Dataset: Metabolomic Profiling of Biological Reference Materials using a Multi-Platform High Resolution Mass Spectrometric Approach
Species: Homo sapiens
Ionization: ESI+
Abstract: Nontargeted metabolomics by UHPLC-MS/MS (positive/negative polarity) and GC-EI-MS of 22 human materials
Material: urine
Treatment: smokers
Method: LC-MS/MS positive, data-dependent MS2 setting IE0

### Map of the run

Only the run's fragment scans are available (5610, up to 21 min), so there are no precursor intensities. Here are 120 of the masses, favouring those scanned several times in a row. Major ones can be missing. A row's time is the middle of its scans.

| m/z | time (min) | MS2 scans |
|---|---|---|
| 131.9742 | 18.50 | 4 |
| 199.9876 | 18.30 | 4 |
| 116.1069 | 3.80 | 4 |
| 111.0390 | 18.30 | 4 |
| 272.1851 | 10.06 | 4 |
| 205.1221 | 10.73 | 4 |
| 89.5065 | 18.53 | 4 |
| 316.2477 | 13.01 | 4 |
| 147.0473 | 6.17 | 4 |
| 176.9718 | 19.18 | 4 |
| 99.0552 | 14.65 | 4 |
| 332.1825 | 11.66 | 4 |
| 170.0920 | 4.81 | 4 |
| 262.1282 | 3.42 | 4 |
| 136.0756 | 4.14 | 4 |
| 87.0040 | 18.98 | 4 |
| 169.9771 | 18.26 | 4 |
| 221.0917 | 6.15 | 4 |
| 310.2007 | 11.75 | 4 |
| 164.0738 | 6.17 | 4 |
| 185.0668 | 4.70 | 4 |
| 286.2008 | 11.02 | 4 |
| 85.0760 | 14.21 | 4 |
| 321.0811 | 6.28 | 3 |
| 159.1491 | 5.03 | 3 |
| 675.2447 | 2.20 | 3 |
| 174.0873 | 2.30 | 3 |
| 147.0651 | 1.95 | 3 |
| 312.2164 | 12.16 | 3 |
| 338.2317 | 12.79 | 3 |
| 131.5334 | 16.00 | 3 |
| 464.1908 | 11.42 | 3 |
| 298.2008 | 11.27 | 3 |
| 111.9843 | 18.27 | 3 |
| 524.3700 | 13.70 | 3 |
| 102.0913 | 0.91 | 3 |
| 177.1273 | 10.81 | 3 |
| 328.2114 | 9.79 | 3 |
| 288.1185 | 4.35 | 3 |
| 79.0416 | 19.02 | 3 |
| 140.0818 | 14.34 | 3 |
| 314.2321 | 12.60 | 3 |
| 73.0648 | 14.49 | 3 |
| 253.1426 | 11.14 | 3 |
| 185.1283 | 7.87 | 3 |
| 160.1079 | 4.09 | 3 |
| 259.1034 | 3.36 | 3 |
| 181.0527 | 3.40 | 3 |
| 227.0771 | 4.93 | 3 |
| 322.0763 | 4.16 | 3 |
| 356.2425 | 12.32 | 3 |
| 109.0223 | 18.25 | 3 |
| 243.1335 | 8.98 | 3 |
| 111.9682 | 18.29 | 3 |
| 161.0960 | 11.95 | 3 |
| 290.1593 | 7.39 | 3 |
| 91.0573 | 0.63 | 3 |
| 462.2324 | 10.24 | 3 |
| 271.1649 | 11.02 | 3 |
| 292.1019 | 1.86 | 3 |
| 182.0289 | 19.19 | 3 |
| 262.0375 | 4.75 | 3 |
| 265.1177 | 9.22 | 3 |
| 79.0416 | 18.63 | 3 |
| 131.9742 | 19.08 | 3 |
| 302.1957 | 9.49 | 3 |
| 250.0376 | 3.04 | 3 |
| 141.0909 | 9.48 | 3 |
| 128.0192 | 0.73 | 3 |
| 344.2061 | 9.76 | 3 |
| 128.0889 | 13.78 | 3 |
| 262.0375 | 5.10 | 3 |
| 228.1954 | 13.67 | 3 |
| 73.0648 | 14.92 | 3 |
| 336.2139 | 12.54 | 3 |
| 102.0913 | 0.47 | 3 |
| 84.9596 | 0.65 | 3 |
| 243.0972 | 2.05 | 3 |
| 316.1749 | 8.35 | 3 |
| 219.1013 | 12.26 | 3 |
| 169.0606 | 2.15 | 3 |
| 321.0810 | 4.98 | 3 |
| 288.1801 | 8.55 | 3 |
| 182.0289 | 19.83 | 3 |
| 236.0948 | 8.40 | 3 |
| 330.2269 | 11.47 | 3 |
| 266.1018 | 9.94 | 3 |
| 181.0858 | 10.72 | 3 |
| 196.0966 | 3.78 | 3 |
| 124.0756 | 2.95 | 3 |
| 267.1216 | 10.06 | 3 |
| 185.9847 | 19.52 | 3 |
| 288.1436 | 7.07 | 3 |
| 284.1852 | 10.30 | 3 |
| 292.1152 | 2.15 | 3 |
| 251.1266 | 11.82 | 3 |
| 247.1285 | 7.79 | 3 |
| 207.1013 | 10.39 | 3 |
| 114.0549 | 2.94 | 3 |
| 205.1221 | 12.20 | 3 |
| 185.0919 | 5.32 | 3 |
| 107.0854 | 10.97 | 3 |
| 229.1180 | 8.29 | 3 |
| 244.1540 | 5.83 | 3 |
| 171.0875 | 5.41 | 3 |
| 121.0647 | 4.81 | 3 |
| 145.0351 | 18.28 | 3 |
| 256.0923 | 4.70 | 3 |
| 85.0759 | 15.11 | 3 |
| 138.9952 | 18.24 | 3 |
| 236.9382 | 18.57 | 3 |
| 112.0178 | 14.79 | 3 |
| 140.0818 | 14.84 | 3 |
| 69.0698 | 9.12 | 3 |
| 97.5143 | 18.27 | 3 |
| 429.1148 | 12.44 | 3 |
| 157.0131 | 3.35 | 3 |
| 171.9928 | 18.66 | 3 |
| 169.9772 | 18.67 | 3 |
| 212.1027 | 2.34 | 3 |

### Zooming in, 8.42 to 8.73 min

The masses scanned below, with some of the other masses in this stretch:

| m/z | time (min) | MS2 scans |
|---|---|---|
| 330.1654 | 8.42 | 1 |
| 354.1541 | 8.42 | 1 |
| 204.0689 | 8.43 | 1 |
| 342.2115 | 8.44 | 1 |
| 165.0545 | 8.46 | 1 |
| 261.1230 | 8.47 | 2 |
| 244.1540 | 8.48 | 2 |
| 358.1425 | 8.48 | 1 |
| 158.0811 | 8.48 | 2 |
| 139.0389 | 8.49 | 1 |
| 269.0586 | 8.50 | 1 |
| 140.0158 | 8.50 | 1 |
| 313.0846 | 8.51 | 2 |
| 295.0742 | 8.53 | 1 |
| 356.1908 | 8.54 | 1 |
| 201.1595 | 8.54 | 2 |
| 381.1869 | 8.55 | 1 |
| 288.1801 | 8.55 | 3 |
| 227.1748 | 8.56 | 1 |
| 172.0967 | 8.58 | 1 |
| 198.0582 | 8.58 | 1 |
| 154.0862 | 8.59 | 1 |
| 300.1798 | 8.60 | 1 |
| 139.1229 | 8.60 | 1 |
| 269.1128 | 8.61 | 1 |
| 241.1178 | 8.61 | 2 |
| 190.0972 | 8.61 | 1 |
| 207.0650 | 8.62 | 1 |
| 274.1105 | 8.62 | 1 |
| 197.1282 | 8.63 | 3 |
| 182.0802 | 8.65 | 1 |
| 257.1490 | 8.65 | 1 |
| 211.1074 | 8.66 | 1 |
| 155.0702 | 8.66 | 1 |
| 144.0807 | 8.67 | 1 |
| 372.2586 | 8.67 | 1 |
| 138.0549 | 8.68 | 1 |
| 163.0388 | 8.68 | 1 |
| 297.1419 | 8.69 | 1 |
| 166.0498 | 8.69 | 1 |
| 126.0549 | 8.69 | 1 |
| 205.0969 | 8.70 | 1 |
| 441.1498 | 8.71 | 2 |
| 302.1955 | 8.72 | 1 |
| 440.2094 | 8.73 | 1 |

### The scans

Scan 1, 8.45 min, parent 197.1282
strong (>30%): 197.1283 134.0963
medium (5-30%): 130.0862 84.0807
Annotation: Ion formula C10H17N2O2+; adduct and structure open. Estimated probability 1.00. Likely class: Carboxylic acids and derivatives.

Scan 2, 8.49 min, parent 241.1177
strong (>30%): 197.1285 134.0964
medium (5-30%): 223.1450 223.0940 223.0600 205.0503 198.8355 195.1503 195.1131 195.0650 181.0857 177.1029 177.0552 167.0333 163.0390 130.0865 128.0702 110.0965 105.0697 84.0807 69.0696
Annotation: Neutral losses: CO2 to 197.1285, CH2O2 + H2O to 177.1029. Best ion formula, uncertain: C11H17N2O4+. Estimated probability 0.75.

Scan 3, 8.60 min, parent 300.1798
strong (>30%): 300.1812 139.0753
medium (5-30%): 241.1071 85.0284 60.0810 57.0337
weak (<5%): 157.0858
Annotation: Fragments: 139.0753 C8H11O2+, 85.0284 C4H5O2+. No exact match. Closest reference: CAR 5:1 ([M]+ 244.1543), shifted by +56.0262 (+C3H4O). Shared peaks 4, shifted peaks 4. Ion formula C15H26NO5+. The link is tentative.

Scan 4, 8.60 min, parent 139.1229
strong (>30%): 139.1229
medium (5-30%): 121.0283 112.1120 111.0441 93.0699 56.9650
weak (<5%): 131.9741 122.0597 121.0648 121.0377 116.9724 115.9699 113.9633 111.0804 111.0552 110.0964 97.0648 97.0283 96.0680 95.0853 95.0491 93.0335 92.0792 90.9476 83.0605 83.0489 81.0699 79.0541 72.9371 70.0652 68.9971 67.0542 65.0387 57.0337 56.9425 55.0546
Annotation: Neutral losses: HCN to 112.1120, C4H8 to 83.0605. Best ion formula, uncertain: C8H15N2+. This spectrum alone may not be enough to confirm it.

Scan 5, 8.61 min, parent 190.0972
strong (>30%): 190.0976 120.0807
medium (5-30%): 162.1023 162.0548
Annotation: Neutral losses: CO to 162.1023. Ion C10H12N3O+, likely [M+H]+ of C10H11N3O; structure open. A better scan would help confirm this. Estimated probability 0.91.
Structure candidates for C10H11N3O [M+H]+, most likely first:
- 2-amino-4-benzyl-1,4-dihydroimidazol-5-one, NC1=NC(Cc2ccccc2)C(=O)N1: 0.12
- not listed: 0.88

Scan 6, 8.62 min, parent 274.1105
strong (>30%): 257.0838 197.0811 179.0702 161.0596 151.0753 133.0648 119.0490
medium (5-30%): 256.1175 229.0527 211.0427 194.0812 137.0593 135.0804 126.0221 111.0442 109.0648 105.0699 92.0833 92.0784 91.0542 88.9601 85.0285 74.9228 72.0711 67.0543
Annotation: Neutral losses: NH3 to 257.0838. Low-mass fragments fit 151.0753 C9H11O2+, 135.0804 C9H11O+, 105.0699 C8H9+, 91.0542 C7H7+, 85.0285 C4H5O2+. Tentative formulas, best first: C12H20NO4S+, score 0.86.

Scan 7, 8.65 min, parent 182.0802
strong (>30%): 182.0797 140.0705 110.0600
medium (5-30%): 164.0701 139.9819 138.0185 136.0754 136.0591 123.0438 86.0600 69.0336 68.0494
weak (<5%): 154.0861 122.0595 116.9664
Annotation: Neutral losses: H2O to 164.0701, C2H2O to 140.0705, CH2O2 to 136.0754. Peaks explained: 140.0705 C7H10NO2+, 110.0600 C6H8NO+. Ion C9H12NO3+, likely [M+H]+ of C9H11NO3; structure open. Estimated probability 0.87.

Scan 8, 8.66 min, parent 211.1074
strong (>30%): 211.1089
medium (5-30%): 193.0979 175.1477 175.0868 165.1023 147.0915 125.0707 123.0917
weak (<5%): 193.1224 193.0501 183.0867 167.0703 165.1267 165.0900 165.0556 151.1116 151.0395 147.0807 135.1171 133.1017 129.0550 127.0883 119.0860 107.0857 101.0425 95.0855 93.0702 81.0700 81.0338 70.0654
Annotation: Neutral losses: H2O to 193.0979, 2 H2O to 175.0868, CH2O2 to 165.1023, CH2O2 + H2O to 147.0915. Fragment formulas: 193.0979 C10H13N2O2+, 165.1023 C9H13N2O+. Ion C10H15N2O3+, likely [M+H]+ of C10H14N2O3; structure open. Estimated probability 0.73.

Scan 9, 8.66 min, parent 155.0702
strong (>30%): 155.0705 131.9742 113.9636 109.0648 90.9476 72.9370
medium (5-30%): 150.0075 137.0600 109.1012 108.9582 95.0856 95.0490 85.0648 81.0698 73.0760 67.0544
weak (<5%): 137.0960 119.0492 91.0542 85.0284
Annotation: Neutral losses: H2O to 137.0600, CH2O2 to 109.0648, C2H4O2 to 95.0490, C2H2O3 to 81.0698. Fragment formulas: 137.0600 C8H9O2+, 109.0648 C7H9O+, 95.0490 C6H7O+. Ion formula C8H11O3+; adduct and structure open. Much of the strong signal is not assigned to this ion.

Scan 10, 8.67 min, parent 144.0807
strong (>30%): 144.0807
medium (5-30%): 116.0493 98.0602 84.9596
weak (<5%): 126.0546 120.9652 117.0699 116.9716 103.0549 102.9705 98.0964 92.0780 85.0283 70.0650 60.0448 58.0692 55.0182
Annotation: Neutral losses: HCN to 117.0699, C2H4 to 116.0493. Ion formula C10H10N+; adduct and structure open. Another ion of the same compound would help confirm this.

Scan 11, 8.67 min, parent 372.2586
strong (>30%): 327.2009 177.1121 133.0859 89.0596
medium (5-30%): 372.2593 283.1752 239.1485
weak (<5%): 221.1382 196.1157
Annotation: Peaks explained: 327.2009 C14H31O8+, 283.1752 C12H27O7+, 239.1485 C10H23O6+, 177.1121 C8H17O4+, 133.0859 C6H13O3+, 89.0596 C4H9O2+. Ion C16H38NO8+, likely [M+NH4]+ of C16H34O8; structure open. Estimated probability 0.95. Likely class: Organooxygen compounds.
Structure candidates for C16H34O8 [M+NH4]+, most likely first:
- CCOCCOCCOCCOCCOCCOCCOCCO: 0.20
- not listed: 0.80

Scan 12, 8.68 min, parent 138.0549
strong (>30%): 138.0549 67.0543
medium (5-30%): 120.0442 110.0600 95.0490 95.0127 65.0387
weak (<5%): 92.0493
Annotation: Ion formula C7H8NO2+; adduct and structure open. Estimated probability 1.00.

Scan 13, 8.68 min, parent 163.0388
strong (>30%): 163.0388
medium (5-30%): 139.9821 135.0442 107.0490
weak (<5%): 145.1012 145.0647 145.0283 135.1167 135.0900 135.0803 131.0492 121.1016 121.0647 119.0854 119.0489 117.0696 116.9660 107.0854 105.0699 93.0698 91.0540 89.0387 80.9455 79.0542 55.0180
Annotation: Neutral losses: H2O to 145.0283, CO to 135.0442, CO2 to 119.0489. Best ion formula, uncertain: C9H7O3+. A better scan would help confirm this.

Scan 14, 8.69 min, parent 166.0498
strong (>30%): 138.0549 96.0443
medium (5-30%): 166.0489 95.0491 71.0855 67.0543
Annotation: Ion formula C8H8NO3+; adduct and structure open. Estimated probability 0.99.

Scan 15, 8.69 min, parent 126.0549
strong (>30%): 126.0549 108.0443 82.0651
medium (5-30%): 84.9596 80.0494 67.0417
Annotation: Ion formula C6H8NO2+; adduct and structure open. Estimated probability 1.00.

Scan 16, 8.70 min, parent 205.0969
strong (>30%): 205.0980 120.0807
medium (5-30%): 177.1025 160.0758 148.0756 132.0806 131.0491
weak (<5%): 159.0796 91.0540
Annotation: Neutral losses: CO to 177.1025. Peaks explained: 177.1025 C10H13N2O+, 132.0806 C9H10N+, 131.0491 C9H7O+, 120.0807 C8H10N+. Tentatively O=C1CNC(=O)C(Cc2ccccc2)N1 or a related isomer (C11H12N2O2, [M+H]+). Estimated probability 0.57. Likely class: Carboxylic acids and derivatives.

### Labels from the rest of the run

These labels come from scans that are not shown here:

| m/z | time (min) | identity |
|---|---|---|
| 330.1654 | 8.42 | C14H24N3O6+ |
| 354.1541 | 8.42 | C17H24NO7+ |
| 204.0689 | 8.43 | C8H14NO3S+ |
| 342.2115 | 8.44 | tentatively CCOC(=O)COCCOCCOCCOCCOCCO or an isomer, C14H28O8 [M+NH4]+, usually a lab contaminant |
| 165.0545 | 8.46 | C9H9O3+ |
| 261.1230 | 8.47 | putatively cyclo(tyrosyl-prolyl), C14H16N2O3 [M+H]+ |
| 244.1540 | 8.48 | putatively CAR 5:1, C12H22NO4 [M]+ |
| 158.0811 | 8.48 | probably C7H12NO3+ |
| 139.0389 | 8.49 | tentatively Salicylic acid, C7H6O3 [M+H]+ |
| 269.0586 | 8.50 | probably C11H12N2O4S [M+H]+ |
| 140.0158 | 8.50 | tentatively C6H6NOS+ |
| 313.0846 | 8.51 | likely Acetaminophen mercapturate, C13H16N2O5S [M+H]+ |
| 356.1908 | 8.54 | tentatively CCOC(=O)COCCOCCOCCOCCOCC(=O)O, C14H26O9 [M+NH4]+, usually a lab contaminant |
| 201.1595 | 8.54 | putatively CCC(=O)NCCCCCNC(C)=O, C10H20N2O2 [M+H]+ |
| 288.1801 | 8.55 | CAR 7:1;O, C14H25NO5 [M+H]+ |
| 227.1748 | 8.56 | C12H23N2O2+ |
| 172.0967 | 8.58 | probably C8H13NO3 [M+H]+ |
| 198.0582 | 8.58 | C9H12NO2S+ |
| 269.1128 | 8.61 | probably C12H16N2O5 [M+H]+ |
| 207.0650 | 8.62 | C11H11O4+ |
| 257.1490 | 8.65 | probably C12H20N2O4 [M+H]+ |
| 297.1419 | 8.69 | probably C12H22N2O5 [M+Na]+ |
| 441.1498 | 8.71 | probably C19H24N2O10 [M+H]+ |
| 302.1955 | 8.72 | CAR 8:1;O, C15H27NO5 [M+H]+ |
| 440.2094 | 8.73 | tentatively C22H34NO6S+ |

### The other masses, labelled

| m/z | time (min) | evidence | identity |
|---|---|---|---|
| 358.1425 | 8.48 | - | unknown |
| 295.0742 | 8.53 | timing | probably [M+H-H2O]+ of the molecule that gives 313.0846 (likely Acetaminophen mercapturate) |
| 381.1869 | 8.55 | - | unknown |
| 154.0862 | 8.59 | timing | probably [M+H-H2O]+ of the molecule that gives 172.0967 (C8H13NO3) |
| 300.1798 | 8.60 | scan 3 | C15H26NO5+ |
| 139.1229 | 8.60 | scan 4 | tentatively C8H15N2+ |
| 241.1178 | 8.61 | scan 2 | tentatively C11H17N2O4+ |
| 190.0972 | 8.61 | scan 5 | probably C10H11N3O [M+H]+ |
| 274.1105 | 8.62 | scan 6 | unknown |
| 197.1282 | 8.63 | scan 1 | C10H17N2O2+ |
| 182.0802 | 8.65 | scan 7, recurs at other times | probably C9H11NO3 [M+H]+ (perhaps background, or a peak's tail) |
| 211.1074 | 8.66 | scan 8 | probably C10H14N2O3 [M+H]+ |
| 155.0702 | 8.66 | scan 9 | probably C8H11O3+ (the spectrum may be mixed) |
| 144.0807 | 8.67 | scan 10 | probably C10H10N+ |
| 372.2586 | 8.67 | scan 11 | probably C16H34O8 [M+NH4]+ |
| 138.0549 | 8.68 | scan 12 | C7H8NO2+ |
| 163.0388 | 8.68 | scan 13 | tentatively C9H7O3+ |
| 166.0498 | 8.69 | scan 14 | C8H8NO3+ |
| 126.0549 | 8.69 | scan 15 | C6H8NO2+ |
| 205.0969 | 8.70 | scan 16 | tentatively O=C1CNC(=O)C(Cc2ccccc2)N1 or an isomer, C11H12N2O2 [M+H]+ |

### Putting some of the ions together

- At 8.51 min, 2 masses probably come from one molecule, likely Acetaminophen mercapturate (C13H16N2O5S): 313.0846 [M+H]+ and 295.0742 [M+H-H2O]+.
- At 8.58 min, 2 masses probably come from one molecule, C8H13NO3: 172.0967 [M+H]+ and 154.0862 [M+H-H2O]+.